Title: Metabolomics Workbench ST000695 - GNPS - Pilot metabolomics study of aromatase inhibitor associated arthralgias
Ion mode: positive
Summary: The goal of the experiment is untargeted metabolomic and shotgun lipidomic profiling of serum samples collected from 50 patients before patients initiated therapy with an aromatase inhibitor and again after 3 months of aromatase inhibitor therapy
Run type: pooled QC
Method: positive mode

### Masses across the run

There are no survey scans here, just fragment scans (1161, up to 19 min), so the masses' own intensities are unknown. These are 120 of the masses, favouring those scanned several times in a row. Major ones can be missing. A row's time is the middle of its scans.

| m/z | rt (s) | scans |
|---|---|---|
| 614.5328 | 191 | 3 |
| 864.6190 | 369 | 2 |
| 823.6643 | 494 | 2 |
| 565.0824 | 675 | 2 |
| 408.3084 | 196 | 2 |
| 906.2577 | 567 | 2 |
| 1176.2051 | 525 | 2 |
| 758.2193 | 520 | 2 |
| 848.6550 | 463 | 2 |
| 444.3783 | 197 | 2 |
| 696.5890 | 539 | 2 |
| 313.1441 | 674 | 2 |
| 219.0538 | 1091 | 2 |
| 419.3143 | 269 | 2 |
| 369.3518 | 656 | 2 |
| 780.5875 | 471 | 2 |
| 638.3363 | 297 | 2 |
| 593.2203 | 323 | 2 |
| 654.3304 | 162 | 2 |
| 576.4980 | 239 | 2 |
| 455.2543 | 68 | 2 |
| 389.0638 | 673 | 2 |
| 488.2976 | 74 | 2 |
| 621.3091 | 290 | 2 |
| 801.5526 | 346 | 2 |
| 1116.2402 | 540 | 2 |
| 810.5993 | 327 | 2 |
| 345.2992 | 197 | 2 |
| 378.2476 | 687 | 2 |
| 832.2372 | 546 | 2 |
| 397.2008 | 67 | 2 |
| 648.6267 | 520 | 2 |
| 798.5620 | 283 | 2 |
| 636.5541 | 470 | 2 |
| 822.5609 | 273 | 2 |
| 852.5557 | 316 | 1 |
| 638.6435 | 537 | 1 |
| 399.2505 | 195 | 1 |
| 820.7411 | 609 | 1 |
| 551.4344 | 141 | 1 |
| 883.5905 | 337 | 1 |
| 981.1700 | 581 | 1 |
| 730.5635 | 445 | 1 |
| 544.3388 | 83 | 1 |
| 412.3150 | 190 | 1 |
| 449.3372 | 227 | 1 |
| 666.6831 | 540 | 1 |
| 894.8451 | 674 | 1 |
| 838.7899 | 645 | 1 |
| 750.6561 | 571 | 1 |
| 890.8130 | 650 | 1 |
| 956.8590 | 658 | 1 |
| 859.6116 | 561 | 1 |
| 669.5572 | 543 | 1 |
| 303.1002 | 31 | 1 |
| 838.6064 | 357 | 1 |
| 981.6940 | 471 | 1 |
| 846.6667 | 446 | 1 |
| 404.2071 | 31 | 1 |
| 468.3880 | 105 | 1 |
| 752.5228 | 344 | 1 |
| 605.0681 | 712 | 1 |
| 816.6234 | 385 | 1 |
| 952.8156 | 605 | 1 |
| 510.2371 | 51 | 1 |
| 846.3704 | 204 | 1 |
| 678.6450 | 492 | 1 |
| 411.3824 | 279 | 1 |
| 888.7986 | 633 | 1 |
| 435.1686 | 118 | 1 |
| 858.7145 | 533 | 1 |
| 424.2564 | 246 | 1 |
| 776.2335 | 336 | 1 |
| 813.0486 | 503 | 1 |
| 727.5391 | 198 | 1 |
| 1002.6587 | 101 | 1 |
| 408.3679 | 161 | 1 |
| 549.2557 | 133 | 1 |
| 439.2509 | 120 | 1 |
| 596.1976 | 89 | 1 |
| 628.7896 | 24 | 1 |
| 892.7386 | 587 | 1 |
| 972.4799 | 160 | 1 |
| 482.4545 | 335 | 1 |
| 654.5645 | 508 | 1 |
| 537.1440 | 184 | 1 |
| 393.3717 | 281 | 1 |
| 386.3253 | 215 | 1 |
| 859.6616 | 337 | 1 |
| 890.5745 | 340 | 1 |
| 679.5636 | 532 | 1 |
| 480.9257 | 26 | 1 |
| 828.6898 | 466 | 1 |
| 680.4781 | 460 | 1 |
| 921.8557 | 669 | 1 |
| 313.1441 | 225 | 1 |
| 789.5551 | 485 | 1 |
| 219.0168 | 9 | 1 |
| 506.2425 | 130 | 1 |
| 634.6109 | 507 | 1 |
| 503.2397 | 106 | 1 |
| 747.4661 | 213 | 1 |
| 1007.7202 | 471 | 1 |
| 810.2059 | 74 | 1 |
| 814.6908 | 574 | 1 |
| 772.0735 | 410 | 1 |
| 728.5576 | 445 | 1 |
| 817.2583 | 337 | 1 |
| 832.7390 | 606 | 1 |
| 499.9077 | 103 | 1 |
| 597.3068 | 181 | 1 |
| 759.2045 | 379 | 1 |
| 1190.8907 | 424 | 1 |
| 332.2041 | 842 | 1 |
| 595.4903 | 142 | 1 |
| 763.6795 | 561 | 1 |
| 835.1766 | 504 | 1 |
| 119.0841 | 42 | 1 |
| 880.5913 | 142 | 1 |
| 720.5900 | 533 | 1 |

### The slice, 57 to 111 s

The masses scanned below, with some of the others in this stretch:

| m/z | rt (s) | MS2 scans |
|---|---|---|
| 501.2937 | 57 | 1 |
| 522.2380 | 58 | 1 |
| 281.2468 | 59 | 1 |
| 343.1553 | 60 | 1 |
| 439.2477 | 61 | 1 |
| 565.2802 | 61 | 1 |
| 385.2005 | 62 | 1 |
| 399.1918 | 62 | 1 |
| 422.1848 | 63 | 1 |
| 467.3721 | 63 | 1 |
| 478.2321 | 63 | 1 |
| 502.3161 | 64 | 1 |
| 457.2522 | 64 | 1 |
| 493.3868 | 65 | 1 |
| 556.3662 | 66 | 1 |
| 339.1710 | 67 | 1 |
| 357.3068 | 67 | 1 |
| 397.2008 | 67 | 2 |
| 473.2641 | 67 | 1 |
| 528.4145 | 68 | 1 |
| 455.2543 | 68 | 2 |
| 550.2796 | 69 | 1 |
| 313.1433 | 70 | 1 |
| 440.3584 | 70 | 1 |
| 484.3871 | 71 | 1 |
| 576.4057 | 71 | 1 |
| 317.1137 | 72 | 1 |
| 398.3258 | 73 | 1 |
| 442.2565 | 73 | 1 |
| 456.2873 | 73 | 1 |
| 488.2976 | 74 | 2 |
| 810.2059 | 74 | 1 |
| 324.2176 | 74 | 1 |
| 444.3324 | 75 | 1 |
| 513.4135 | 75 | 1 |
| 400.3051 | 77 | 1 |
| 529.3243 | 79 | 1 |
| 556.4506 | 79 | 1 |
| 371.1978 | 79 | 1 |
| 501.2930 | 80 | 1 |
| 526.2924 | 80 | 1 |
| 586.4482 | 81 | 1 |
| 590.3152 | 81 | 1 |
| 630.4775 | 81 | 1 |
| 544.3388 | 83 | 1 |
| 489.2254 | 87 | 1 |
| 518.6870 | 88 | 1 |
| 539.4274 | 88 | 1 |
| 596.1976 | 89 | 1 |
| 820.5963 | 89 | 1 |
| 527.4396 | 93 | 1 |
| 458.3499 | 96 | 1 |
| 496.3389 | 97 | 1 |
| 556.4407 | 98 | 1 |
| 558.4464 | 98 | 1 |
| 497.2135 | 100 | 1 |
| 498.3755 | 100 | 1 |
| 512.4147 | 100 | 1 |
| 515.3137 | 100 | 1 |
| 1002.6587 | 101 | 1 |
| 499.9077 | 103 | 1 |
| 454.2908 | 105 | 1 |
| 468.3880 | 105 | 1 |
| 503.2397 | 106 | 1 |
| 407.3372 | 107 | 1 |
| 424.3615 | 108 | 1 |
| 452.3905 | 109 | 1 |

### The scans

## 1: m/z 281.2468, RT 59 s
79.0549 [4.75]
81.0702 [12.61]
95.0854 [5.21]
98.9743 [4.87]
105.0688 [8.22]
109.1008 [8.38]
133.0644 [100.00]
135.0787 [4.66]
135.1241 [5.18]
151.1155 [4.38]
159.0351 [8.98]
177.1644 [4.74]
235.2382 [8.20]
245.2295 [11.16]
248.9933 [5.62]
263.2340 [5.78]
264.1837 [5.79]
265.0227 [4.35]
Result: Composition C18H33O2+; not identified further.

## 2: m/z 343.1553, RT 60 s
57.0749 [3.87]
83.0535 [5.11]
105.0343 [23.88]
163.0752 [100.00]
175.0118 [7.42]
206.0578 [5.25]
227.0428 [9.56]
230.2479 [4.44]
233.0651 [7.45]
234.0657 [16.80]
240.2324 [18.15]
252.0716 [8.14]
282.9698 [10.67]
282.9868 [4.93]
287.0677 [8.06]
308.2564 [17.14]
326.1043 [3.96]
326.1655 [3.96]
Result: [M+H]+ of C20H22O5; probably Di(propylene glycol) dibenzoate, CC(COCC(C)OC(=O)c1ccccc1)OC(=O)c1ccccc1 or a near isomer. (p = 0.76).
Structure candidates for C20H22O5 [M+H]+, most likely first: 0.50 Di(propylene glycol) dibenzoate, CC(COCC(C)OC(=O)c1ccccc1)OC(=O)c1ccccc1; 0.06 2-(2-benzoyloxypropoxy)propyl benzoate, CC(COC(=O)c1ccccc1)OCC(C)OC(=O)c1ccccc1; 0.05 3-(3-benzoyloxypropoxy)propyl benzoate, O=C(OCCCOCCCOC(=O)c1ccccc1)c1ccccc1; 0.39 none of these
Fragment ions: 163.0752: C10H11O2+ (loss of C10H12O3); 105.0343: C7H5O+

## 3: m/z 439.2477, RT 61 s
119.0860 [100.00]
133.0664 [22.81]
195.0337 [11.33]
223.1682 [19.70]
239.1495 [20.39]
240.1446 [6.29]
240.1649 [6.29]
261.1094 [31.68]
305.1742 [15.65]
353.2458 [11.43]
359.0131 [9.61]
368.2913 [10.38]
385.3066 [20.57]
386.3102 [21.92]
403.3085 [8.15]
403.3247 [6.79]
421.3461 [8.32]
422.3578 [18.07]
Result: Ion formula probably C27H35O5+.

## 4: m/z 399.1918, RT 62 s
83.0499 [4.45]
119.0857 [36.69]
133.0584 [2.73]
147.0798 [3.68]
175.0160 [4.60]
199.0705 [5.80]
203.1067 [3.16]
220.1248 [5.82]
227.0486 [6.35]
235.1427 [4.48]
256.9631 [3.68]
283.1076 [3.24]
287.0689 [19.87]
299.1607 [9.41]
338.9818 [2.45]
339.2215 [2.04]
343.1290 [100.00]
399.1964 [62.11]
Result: Neutral losses: C4H8 to 343.1290. Fragments with one fitting formula: 119.0857 C9H11+. No formula scored well. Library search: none.

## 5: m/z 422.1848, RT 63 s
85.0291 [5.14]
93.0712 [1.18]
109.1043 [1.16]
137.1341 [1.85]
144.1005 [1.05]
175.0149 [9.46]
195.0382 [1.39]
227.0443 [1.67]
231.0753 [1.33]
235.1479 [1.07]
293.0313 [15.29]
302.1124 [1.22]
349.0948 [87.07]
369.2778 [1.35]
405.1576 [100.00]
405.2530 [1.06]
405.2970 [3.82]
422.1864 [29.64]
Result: Neutral losses: NH3 to 405.1576. Fragments with one fitting formula: 85.0291 C4H5O2+. No formula scored well. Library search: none.

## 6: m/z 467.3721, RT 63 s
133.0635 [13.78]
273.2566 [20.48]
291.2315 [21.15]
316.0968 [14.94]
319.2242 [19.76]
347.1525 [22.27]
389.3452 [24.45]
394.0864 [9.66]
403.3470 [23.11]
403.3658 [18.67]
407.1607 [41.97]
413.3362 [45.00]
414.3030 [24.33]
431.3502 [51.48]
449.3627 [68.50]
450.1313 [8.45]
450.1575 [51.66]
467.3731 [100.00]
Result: Ion formula probably C28H51O5+.

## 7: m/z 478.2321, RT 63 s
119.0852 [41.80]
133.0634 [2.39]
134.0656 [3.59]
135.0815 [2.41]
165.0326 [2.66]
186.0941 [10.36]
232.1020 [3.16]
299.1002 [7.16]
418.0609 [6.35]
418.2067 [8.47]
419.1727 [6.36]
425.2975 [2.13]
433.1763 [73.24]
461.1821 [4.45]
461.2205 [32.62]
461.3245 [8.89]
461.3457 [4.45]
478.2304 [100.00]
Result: Neutral losses: C2H7N to 433.1763. Fragments with one fitting formula: 119.0852 C9H11+. No formula scored well. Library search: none.

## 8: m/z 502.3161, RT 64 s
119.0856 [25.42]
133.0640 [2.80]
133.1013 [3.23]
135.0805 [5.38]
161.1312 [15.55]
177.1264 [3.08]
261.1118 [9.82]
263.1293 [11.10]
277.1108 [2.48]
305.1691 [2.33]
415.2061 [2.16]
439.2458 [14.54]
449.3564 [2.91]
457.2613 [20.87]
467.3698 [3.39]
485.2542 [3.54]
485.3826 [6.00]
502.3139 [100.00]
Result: Neutral losses: C2H7N to 457.2613. Fragments with one fitting formula: 133.1013 C10H13+, 119.0856 C9H11+. No formula scored well. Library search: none.

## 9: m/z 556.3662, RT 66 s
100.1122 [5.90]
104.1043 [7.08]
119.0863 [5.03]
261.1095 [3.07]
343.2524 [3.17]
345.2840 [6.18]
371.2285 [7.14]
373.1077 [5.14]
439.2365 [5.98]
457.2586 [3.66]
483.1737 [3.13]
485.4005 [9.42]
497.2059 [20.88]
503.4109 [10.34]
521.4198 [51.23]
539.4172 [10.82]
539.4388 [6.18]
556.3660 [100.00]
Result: Fragments with one fitting formula: 119.0863 C9H11+, 100.1122 C6H14N+. No formula scored well. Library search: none.

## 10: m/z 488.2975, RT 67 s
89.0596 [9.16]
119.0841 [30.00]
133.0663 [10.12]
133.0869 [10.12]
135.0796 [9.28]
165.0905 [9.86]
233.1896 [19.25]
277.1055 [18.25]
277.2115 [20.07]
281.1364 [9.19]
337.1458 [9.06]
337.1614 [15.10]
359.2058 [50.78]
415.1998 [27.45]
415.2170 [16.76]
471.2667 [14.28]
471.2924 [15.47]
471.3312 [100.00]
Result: Ion formula probably C26H43NNaO6+. A better scan would help confirm this.

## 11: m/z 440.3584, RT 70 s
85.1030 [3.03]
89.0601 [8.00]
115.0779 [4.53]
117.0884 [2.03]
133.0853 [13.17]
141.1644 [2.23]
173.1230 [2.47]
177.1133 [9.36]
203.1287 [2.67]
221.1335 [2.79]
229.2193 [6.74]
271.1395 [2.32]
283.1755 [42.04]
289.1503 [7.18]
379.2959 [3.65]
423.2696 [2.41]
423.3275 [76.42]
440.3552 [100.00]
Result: Ion formula probably C22H50NO7+. A better scan would help confirm this.

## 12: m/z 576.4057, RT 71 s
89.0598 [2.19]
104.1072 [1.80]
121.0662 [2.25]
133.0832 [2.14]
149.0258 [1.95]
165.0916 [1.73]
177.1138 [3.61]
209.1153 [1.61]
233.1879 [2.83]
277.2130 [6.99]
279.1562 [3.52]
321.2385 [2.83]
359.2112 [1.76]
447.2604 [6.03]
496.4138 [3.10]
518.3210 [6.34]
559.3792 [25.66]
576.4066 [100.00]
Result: Neutral losses: NH3 to 559.3792. Fragments with one fitting formula: 104.1072 C5H14NO+, 89.0598 C4H9O2+. No formula scored well. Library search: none.

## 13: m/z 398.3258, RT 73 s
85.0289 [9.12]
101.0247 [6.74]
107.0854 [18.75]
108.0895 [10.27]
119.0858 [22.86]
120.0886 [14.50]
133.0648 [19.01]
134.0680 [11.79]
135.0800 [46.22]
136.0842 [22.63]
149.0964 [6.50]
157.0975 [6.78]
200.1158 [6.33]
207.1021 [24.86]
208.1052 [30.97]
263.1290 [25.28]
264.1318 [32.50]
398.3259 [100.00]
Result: Ion formula probably C23H44NO4+.

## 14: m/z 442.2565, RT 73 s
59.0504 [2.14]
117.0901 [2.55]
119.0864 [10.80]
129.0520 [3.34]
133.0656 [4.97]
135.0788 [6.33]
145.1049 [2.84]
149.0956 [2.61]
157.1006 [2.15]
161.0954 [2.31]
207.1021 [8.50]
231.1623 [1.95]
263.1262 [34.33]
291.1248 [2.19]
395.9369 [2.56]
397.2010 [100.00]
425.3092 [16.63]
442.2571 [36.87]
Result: Neutral losses: C2H7N to 397.2010. Fragments with one fitting formula: 119.0864 C9H11+. No formula scored well. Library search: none.

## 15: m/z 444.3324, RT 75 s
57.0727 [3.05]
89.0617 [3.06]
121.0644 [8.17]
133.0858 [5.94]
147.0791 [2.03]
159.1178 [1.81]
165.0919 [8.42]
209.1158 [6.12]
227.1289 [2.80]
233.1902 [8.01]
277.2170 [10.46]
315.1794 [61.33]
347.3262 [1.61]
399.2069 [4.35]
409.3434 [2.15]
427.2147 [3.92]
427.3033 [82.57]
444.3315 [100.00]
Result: Likely CC(C)(C)CC(C)(C)c1ccc(OCCOCCOCCOCCOCCO)cc1 (C24H42O6, [M+NH4]+). (p = 0.77).
Structure candidates for C24H42O6 [M+NH4]+, most likely first: 0.77 CC(C)(C)CC(C)(C)c1ccc(OCCOCCOCCOCCOCCO)cc1; 0.23 none of these
Fragment ions: 444.3315: precursor; 427.3033: C24H43O6+ (loss of NH3); 315.1794: C16H27O6+ (*c1ccc(OCCOCCOCCOCCOCCO)cc1); 233.1902: C16H25O+ (*CCOc1ccc(C(C)(C)CC(C)(C)C)cc1); 165.0919: C10H13O2+; 121.0644: C8H9O+

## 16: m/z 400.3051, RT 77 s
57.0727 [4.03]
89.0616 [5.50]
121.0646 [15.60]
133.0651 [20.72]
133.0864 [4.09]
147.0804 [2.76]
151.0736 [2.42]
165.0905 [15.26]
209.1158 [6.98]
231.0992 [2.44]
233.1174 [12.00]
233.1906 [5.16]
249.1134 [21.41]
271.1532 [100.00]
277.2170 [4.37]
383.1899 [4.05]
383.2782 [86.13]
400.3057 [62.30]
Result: [M+NH4]+ of C22H38O5; best candidate, uncertain: Triton X-45(n=4), CC(C)(C)CC(C)(C)c1ccc(OCCOCCOCCOCCO)cc1. (p = 0.56).
Structure candidates for C22H38O5 [M+NH4]+, most likely first: 0.56 Triton X-45(n=4), CC(C)(C)CC(C)(C)c1ccc(OCCOCCOCCOCCO)cc1; 0.03 CCCCCC(C)(C)c1ccc(OCCOCCOCCOCCO)cc1; 0.41 none of these
Fragment ions: 400.3057: precursor; 383.2782: C22H39O5+ (loss of NH3); 271.1532: C14H23O5+ (loss of C8H19N); 165.0905: C10H13O2+; 133.0651: C9H9O+; 121.0646: C8H9O+

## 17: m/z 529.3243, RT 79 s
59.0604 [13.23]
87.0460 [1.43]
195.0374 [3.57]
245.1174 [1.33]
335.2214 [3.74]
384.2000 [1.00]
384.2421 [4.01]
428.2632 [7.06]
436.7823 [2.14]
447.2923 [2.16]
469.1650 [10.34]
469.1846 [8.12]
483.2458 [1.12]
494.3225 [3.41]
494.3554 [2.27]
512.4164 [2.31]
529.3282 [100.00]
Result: Ion formula probably C30H45N2O6+. This ion alone may not settle the call.

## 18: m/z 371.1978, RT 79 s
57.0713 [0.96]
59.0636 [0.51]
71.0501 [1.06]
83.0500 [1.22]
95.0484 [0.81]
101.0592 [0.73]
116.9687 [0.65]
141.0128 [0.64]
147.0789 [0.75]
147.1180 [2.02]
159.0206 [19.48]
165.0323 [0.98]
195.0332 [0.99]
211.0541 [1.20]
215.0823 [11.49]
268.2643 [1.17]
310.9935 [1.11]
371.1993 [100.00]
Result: Reads as metal adduct ion. (p = 0.51)

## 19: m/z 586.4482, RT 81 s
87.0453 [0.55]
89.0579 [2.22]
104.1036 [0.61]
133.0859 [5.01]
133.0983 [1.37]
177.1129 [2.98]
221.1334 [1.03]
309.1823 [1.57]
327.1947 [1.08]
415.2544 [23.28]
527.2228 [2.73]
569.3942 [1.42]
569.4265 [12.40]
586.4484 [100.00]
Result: [M+NH4]+ of C29H60O10; a weak lead is CCCCCCCCCCCOCCOCCOCCOCCOCCOCCOCCOCCOCCO or something close to it. (p = 0.50).
Structure candidates for C29H60O10 [M+NH4]+, most likely first: 0.24 CCCCCCCCCCCOCCOCCOCCOCCOCCOCCOCCOCCOCCO; 0.05 CCCCCCCCCC(C)OCCOCCOCCOCCOCCOCCOCCOCCOCCO (in silico); 0.71 none of these
Fragment ions: 586.4484: precursor; 569.4265: C29H61O10+ (loss of NH3); 415.2544: C18H39O10+ (loss of C11H25N); 221.1334: C17H17+; 177.1129: C8H17O4+; 133.0859: C6H13O3+

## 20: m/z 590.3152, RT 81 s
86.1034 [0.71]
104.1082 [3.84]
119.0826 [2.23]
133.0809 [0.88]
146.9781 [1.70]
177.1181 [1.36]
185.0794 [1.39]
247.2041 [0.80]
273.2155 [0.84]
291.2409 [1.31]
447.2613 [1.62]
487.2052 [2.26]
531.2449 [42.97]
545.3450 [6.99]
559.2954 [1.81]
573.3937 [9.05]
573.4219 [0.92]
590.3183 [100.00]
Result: Ion formula probably C30H50NNaO7P+.

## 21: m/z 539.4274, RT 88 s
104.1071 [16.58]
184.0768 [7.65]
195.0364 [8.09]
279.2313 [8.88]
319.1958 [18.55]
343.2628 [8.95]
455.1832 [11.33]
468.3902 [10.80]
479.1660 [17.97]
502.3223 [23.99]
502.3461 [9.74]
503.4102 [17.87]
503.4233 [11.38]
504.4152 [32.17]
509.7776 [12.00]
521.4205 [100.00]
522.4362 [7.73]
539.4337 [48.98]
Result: Ion formula probably C32H59O6+. A better scan would help confirm this. (p = 0.77).
Fragment ions: 539.4337: precursor; 521.4205: C32H57O5+ (loss of H2O); 504.4152: C32H56O4+•; 503.4102: C32H55O4+ (loss of 2 H2O); 279.2313: C18H31O2+

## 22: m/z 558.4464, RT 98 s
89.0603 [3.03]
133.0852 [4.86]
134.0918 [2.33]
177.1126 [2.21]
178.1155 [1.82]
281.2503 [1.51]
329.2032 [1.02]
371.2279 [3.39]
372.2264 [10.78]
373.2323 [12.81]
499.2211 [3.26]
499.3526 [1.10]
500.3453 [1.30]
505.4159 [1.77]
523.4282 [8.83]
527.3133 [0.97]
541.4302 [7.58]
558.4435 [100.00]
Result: Composition C28H62NO9+; not identified further. What was isolated is the M+2 isotope of that ion.

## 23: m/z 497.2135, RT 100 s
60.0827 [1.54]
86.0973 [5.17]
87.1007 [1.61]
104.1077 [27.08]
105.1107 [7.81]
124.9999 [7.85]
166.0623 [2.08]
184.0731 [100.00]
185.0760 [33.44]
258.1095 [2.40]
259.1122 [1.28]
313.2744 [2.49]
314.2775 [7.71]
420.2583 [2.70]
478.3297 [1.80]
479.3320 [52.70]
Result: Fragments with one fitting formula: 104.1077 C5H14NO+, 86.0973 C5H12N+. No formula scored well. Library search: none.

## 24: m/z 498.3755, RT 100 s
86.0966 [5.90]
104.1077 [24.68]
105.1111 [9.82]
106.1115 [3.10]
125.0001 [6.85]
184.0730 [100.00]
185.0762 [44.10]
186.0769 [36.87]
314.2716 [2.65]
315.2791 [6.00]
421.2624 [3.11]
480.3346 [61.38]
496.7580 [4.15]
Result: Fragments with one fitting formula: 104.1077 C5H14NO+, 86.0966 C5H12N+. No formula scored well. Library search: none.

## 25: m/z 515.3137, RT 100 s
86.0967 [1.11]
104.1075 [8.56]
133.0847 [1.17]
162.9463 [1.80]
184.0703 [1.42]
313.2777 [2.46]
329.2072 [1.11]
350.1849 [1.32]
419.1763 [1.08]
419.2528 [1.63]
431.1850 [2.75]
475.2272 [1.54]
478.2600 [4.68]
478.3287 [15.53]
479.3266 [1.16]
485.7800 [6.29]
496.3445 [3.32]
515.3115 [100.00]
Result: Fragments with one fitting formula: 104.1075 C5H14NO+, 86.0967 C5H12N+. No formula scored well. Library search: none.

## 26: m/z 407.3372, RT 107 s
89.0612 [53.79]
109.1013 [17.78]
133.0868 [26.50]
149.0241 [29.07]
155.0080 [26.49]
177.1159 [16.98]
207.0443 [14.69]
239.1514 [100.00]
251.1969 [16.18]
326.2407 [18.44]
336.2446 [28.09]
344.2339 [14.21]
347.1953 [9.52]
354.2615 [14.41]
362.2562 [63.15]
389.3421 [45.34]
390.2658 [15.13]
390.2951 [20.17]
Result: Fragments with one fitting formula: 133.0868 C6H13O3+, 109.1013 C8H13+. No formula scored well. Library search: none.

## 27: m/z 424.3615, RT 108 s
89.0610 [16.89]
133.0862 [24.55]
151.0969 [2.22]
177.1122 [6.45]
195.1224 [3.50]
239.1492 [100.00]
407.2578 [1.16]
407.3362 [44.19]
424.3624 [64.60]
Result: [M+NH4]+ of C22H46O6; probably Laureth-5, CCCCCCCCCCCCOCCOCCOCCOCCOCCO or a near isomer. (p = 0.78).
Fragment ions: 424.3624: precursor; 407.3362: C22H47O6+ (loss of NH3); 239.1492: C10H23O6+ (loss of C12H27N)

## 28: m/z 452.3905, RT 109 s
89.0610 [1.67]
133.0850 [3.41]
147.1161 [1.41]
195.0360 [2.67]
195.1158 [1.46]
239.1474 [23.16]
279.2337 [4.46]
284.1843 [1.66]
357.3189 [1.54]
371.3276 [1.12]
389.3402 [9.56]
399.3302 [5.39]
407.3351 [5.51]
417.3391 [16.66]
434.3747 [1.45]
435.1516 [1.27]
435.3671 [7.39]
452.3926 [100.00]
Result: Neutral losses: NH3 to 435.3671, C2H7N to 407.3351. Fragments with one fitting formula: 89.0610 C4H9O2+. No formula scored well. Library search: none.

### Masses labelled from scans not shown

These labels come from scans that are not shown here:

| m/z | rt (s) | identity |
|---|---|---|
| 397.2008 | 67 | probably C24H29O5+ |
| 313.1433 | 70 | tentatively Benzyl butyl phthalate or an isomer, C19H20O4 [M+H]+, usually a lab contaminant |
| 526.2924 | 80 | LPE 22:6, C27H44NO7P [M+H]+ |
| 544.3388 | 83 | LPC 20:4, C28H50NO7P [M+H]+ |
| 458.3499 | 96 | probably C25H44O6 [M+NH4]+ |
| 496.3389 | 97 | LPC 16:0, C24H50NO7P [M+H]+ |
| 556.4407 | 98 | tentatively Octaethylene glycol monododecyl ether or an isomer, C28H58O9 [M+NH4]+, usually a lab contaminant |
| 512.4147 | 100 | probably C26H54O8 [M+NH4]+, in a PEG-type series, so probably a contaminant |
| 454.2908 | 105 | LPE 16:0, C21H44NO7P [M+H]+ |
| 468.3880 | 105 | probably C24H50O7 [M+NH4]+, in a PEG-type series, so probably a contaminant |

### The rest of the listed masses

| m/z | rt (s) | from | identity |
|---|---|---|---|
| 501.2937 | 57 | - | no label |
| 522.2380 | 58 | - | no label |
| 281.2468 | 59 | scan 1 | probably C18H33O2+ |
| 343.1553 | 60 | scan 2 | likely Di(propylene glycol) dibenzoate or an isomer, C20H22O5 [M+H]+, usually a lab contaminant |
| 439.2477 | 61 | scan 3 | tentatively C27H35O5+ |
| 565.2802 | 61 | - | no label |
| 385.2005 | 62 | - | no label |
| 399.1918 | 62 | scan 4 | no label |
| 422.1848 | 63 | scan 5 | no label |
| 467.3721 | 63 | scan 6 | tentatively C28H51O5+ |
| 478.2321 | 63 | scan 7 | no label |
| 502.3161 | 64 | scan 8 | no label |
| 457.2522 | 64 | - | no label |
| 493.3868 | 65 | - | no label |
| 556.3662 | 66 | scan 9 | no label |
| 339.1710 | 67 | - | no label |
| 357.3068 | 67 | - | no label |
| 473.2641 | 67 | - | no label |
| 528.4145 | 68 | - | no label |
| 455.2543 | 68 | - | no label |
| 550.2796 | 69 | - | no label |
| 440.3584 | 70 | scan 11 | tentatively C22H50NO7+ |
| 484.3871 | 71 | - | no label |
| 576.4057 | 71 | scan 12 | no label |
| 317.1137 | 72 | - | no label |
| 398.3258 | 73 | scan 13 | tentatively C23H44NO4+ |
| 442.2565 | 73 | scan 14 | no label |
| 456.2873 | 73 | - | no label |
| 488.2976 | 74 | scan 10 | tentatively C26H43NNaO6+ |
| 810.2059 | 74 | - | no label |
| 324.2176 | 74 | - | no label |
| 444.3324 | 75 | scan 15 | likely CC(C)(C)CC(C)(C)c1ccc(OCCOCCOCCOCCOCCO)cc1, C24H42O6 [M+NH4]+, usually a lab contaminant |
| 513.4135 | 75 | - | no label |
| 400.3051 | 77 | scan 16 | tentatively Triton X-45(n=4), C22H38O5 [M+NH4]+, usually a lab contaminant |
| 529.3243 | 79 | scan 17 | tentatively C30H45N2O6+ |
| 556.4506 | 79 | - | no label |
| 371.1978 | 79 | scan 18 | probably a metal adduct ion |
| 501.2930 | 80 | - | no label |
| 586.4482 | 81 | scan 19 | tentatively CCCCCCCCCCCOCCOCCOCCOCCOCCOCCOCCOCCOCCO or an isomer, C29H60O10 [M+NH4]+, usually a lab contaminant |
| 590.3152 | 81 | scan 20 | tentatively C30H50NNaO7P+ |
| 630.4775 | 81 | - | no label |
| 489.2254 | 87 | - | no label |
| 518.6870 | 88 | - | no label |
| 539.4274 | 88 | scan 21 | tentatively C32H59O6+ |
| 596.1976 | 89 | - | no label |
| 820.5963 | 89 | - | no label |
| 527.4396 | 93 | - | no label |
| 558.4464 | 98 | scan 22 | perhaps an isotope peak of C28H62NO9+ |
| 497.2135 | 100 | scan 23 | no label |
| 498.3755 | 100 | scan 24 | no label |
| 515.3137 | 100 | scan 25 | no label |
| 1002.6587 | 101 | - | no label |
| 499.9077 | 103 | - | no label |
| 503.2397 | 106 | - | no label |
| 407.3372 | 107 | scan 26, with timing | probably [M+H]+ of the molecule that gives 424.3615 (likely Laureth-5 or an isomer), usually a lab contaminant |
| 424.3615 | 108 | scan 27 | likely Laureth-5 or an isomer, C22H46O6 [M+NH4]+, usually a lab contaminant |
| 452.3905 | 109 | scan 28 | no label |

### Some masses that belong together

- At 108 s, 2 masses probably come from one molecule, likely Laureth-5 or an isomer (C22H46O6), usually a lab contaminant: 424.3615 [M+NH4]+ and 407.3372 [M+H]+.